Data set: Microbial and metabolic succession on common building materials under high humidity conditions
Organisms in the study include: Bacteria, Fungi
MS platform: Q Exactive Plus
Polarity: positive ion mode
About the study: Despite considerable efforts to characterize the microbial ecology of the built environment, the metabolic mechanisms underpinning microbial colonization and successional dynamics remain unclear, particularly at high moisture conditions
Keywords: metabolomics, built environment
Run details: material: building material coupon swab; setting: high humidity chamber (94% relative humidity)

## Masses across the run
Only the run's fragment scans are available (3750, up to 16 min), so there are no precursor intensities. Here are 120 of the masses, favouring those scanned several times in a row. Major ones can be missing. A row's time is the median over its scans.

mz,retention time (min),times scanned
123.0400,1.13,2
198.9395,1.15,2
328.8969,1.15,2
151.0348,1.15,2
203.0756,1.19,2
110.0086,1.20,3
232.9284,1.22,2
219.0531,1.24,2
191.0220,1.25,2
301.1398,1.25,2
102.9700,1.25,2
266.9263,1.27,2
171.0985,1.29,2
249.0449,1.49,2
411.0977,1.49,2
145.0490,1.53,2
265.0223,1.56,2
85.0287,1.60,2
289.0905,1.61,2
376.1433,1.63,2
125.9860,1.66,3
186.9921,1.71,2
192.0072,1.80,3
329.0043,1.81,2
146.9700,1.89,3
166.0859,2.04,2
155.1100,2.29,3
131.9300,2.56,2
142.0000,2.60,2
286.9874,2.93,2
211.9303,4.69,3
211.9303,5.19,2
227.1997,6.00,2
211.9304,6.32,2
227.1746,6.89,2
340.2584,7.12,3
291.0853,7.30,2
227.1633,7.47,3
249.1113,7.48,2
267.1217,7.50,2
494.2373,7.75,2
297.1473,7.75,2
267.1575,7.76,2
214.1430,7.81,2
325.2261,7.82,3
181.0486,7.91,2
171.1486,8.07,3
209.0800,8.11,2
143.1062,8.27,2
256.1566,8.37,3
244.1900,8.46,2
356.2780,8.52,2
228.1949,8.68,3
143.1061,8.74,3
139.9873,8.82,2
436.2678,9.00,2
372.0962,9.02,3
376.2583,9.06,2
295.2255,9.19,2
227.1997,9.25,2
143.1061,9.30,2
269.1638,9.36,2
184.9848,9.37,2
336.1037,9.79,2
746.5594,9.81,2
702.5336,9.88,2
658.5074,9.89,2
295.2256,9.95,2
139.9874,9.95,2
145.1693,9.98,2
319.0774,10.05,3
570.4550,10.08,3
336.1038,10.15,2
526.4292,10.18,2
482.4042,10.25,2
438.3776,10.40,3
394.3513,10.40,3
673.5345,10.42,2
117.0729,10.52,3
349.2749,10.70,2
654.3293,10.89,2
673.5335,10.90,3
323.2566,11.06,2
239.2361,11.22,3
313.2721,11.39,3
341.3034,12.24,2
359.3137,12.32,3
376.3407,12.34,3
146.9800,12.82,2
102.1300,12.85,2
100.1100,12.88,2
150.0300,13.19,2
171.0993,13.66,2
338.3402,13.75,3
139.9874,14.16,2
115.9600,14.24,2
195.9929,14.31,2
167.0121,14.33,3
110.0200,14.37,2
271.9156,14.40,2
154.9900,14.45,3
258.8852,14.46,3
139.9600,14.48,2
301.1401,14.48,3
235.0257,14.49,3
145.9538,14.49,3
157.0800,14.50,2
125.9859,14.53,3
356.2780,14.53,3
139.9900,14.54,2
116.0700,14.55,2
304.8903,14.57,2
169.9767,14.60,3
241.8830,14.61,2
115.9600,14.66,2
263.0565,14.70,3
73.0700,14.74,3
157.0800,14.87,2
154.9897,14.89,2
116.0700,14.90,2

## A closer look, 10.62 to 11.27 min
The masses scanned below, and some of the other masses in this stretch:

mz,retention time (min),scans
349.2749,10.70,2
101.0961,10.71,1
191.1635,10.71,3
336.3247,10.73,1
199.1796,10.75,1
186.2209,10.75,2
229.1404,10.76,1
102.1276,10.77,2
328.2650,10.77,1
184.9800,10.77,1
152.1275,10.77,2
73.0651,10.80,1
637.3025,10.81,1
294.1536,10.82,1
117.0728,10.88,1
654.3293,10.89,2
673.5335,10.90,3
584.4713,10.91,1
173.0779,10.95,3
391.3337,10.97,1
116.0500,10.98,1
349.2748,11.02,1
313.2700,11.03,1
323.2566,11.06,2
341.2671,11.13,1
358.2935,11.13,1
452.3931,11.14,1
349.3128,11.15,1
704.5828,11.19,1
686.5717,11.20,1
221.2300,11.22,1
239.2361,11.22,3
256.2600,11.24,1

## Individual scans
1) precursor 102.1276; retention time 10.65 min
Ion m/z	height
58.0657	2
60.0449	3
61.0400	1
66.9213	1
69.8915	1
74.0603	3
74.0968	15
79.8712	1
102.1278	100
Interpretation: Likely Triethylamine, CCN(CC)CC (C6H15N, [M+H]+). Likely class: Organonitrogen compounds.
Chance of each structure for C6H15N [M+H]+:
- Triethylamine, CCN(CC)CC: 0.80
- none of these: 0.20
Peaks:
- 58.0657 C3H8N+
- 74.0968 C4H12N+
- 102.1278 precursor

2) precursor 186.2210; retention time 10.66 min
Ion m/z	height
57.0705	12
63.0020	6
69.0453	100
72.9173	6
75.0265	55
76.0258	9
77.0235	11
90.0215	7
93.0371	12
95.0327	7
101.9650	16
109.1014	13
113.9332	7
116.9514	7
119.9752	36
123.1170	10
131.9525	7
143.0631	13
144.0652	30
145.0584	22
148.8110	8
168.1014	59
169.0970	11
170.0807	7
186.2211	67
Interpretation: Ion formula probably C12H28N+. A better scan would help confirm this. Some main peaks are unassigned, so the spectrum may be mixed.

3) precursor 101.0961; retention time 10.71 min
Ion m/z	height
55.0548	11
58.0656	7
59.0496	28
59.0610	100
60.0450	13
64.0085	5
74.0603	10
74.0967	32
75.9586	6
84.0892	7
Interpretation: Ion formula probably C6H13O+. A better scan would help confirm this. Some main peaks are unassigned, so the spectrum may be mixed.

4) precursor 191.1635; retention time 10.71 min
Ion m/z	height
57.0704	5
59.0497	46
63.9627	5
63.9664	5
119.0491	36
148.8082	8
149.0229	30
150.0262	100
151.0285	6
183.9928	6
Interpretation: Ion formula probably C10H23O3+. Some main peaks are unassigned, so the spectrum may be mixed.

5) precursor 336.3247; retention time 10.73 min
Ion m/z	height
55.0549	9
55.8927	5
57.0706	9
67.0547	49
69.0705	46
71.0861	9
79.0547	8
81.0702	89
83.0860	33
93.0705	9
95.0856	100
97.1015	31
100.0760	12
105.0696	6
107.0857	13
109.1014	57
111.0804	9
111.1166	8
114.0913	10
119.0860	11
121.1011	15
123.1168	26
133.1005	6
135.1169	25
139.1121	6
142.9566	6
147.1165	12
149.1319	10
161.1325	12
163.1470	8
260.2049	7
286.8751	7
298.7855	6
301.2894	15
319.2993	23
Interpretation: A weak lead: FA 22:2 amide, C22H41NO, [M+H]+.
Peaks:
- 55.0549 C4H7+
- 57.0706 C4H9+
- 67.0547 C5H7+
- 69.0705 C5H9+
- 71.0861 C5H11+
- 79.0547 C6H7+
- 81.0702 C6H9+
- 83.0860 C6H11+
- 93.0705 C7H9+
- 95.0856 C7H11+
- 97.1015 C7H13+
- 100.0760 C5H10NO+
- 105.0696 C8H9+
- 107.0857 C8H11+
- 109.1014 C8H13+
- 111.0804 C7H11O+
- 111.1166 C8H15+
- 114.0913 C6H12NO+
- 119.0860 C9H11+
- 121.1011 C9H13+
- 123.1168 C9H15+
- 133.1005 C10H13+
- 135.1169 C10H15+
- 139.1121 C9H15O+
- 147.1165 C11H15+
- 149.1319 C11H17+
- 161.1325 C12H17+
- 163.1470 C12H19+
- 301.2894 C22H37+
- 319.2993 C22H39O+

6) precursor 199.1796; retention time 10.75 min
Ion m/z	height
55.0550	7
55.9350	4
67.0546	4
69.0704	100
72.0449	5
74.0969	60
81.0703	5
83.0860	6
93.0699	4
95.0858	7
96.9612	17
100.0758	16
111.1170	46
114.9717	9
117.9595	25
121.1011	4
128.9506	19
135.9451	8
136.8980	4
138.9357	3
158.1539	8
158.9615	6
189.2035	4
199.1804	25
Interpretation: Ion formula C11H23N2O+; adduct and structure open. A better scan would help confirm this.
Peaks:
- 55.0550 C4H7+
- 69.0704 C5H9+
- 72.0449 C3H6NO+
- 74.0969 C4H12N+
- 81.0703 C6H9+
- 83.0860 C6H11+
- 93.0699 C7H9+
- 95.0858 C7H11+
- 100.0758 C5H10NO+
- 111.1170 C8H15+
- 121.1011 C9H13+
- 158.1539 C9H20NO+
- 199.1804 precursor

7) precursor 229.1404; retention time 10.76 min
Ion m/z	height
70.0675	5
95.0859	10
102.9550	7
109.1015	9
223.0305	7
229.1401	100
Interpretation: Ion formula C10H22NaO4+; adduct and structure open. This ion alone may not settle the call.

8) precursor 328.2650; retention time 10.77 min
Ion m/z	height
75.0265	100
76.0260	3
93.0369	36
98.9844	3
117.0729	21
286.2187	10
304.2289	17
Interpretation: Ranked ion formulas (unconfirmed): C19H38NOS+ 0.32.

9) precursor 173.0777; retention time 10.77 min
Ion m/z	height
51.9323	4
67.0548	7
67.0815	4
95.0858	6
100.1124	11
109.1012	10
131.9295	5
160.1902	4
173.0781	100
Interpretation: Ion formula probably C6H14NaO4+. This ion alone may not settle the call.

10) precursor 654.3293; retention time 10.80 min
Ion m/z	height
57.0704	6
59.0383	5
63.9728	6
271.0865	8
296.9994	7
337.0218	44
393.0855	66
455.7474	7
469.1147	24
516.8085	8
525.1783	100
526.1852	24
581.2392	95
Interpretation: Likely CC(C)(C)c1ccc(OP2(=O)OCC3(CO2)COP(=O)(Oc2ccc(C(C)(C)C)cc2C(C)(C)C)OC3)c(C(C)(C)C)c1 (C33H50O8P2, [M+NH4]+).
Chance of each structure for C33H50O8P2 [M+NH4]+:
- CC(C)(C)c1ccc(OP2(=O)OCC3(CO2)COP(=O)(Oc2ccc(C(C)(C)C)cc2C(C)(C)C)OC3)c(C(C)(C)C)c1: 0.70
- none of these: 0.30
Peaks:
- 57.0704 C4H9+
- 393.0855 C15H23O8P2+
- 469.1147 C21H27O8P2+
- 525.1783 C25H35O8P2+
- 526.1852 C25H36O8P2+•
- 581.2392 C29H43O8P2+

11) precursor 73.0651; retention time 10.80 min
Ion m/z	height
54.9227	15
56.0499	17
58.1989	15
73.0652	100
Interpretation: Ion formula C4H9O+; adduct and structure open. A better scan would help confirm this.

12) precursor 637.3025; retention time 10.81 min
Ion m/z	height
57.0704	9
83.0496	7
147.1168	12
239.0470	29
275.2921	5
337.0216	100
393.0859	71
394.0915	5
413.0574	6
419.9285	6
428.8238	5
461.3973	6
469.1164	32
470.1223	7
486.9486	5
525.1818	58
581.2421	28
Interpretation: Appears at about the same time as scan 10, and together they fit one molecule, C33H50O8P2, as [M+NH4]+ there and [M+H]+ here. Tentatively CC(C)(C)c1ccc(OP2(=O)OCC3(CO2)COP(=O)(Oc2ccc(C(C)(C)C)cc2C(C)(C)C)OC3)c(C(C)(C)C)c1 (C33H50O8P2, [M+H]+).
Chance of each structure for C33H50O8P2 [M+H]+:
- CC(C)(C)c1ccc(OP2(=O)OCC3(CO2)COP(=O)(Oc2ccc(C(C)(C)C)cc2C(C)(C)C)OC3)c(C(C)(C)C)c1: 0.64
- none of these: 0.36
Peaks:
- 57.0704 C4H9+
- 83.0496 C5H7O+
- 147.1168 C11H15+
- 239.0470 C11H12O4P+
- 393.0859 C15H23O8P2+
- 413.0574 C17H19O8P2+
- 469.1164 C21H27O8P2+
- 525.1818 C25H35O8P2+
- 581.2421 C29H43O8P2+

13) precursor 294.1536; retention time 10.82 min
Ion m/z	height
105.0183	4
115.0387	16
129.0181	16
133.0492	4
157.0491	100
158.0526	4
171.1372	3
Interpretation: Likely Triethyl citrate, CCOC(=O)CC(O)(CC(=O)OCC)C(=O)OCC (C12H20O7, [M+NH4]+). Likely class: Carboxylic acids and derivatives.
Chance of each structure for C12H20O7 [M+NH4]+:
- Triethyl citrate, CCOC(=O)CC(O)(CC(=O)OCC)C(=O)OCC: 0.88
- none of these: 0.12
Peaks:
- 105.0183 C3H5O4+
- 115.0387 C5H7O3+
- 129.0181 C5H5O4+
- 157.0491 C7H9O4+

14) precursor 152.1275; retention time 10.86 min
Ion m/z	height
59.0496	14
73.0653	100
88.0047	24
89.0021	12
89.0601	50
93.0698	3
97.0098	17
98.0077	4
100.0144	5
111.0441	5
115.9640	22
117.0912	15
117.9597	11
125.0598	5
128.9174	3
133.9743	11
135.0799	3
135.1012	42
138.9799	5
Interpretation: Tentatively 2-(2-Ethoxyethoxy)ethanol, CCOCCOCCO (C6H14O3, [M+NH4]+). Likely class: Organooxygen compounds.
Chance of each structure for C6H14O3 [M+NH4]+:
- 2-(2-Ethoxyethoxy)ethanol, CCOCCOCCO: 0.65
- none of these: 0.35
Peaks:
- 59.0496 C3H7O+
- 73.0653 C4H9O+
- 89.0601 C4H9O2+
- 117.0912 C6H13O2+
- 135.1012 C6H15O3+

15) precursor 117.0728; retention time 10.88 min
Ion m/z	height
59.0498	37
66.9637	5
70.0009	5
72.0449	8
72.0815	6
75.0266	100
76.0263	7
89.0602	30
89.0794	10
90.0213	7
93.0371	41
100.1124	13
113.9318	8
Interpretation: Neutral losses: C3H6 to 75.0266.

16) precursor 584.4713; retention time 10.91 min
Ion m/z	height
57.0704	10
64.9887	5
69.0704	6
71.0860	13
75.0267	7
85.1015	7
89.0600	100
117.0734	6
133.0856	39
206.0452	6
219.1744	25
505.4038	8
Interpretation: [M+NH4]+ of C30H62O9; a weak lead is CCCCCCCCCCCCCCOCCOCCOCCOCCOCCOCCOCCOCCO or something close to it. Likely class: Organooxygen compounds.
Peaks:
- 57.0704 C4H9+
- 69.0704 C5H9+
- 71.0860 C5H11+
- 85.1015 C6H13+
- 89.0600 C4H9O2+
- 133.0856 C6H13O3+
- 219.1744 C15H23O+

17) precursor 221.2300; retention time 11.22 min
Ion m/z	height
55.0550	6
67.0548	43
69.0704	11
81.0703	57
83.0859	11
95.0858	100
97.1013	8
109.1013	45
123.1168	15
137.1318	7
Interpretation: Not annotated.

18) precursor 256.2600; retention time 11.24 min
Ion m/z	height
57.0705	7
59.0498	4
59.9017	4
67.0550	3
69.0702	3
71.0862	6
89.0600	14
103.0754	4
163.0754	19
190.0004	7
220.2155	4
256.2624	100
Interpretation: Unassigned.

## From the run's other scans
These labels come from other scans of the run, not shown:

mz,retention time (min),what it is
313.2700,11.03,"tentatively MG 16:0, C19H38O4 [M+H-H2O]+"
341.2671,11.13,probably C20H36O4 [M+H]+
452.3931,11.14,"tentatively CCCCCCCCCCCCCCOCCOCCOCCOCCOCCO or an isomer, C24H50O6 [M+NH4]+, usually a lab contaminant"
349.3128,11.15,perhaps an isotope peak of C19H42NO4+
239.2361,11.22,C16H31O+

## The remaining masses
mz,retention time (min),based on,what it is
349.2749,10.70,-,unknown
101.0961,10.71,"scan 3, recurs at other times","tentatively C6H13O+ (the spectrum may be mixed) (perhaps background, or a peak's tail)"
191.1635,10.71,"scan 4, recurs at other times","tentatively C10H23O3+ (the spectrum may be mixed) (perhaps background, or a peak's tail)"
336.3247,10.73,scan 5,"tentatively FA 22:2 amide, C22H41NO [M+H]+, usually a lab contaminant"
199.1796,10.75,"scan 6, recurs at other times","probably C11H23N2O+ (perhaps background, or a peak's tail)"
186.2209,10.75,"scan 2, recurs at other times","tentatively C12H28N+ (the spectrum may be mixed) (perhaps background, or a peak's tail)"
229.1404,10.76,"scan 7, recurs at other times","probably C10H22NaO4+ (perhaps background, or a peak's tail)"
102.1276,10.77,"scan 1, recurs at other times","likely Triethylamine, C6H15N [M+H]+, usually a lab contaminant (perhaps background, or a peak's tail)"
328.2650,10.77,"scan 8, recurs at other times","unknown (perhaps background, or a peak's tail)"
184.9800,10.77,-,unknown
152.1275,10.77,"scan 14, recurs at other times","tentatively 2-(2-Ethoxyethoxy)ethanol, C6H14O3 [M+NH4]+, usually a lab contaminant (perhaps background, or a peak's tail)"
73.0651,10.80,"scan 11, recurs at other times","probably C4H9O+ (perhaps background, or a peak's tail)"
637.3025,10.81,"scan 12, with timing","probably [M+H]+ of the molecule that gives 654.3293 (C33H50O8P2), usually a lab contaminant"
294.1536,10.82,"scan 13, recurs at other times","likely Triethyl citrate, C12H20O7 [M+NH4]+, usually a lab contaminant (perhaps background, or a peak's tail)"
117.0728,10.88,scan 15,unknown
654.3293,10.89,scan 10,"likely CC(C)(C)c1ccc(OP2(=O)OCC3(CO2)COP(=O)(Oc2ccc(C(C)(C)C)cc2C(C)(C)C)OC3)c(C(C)(C)C)c1, C33H50O8P2 [M+NH4]+, usually a lab contaminant"
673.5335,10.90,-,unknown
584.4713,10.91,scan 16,"tentatively CCCCCCCCCCCCCCOCCOCCOCCOCCOCCOCCOCCOCCO or an isomer, C30H62O9 [M+NH4]+, usually a lab contaminant"
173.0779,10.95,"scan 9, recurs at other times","tentatively C6H14NaO4+ (perhaps background, or a peak's tail)"
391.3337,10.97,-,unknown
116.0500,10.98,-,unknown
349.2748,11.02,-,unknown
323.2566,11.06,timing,probably [M+H-H2O]+ of the molecule that gives 341.2671 (C20H36O4)
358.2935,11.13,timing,probably [M+NH4]+ of the molecule that gives 341.2671 (C20H36O4)
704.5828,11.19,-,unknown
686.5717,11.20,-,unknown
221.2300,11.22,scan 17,unknown
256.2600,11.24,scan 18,unknown

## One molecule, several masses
- At 10.89 min, 2 masses probably come from one molecule, likely CC(C)(C)c1ccc(OP2(=O)OCC3(CO2)COP(=O)(Oc2ccc(C(C)(C)C)cc2C(C)(C)C)OC3)c(C(C)(C)C)c1 (C33H50O8P2), usually a lab contaminant: 654.3293 [M+NH4]+ and 637.3025 [M+H]+.
- At 11.13 min, 3 masses probably come from one molecule, C20H36O4: 341.2671 [M+H]+, 358.2935 [M+NH4]+ and 323.2566 [M+H-H2O]+.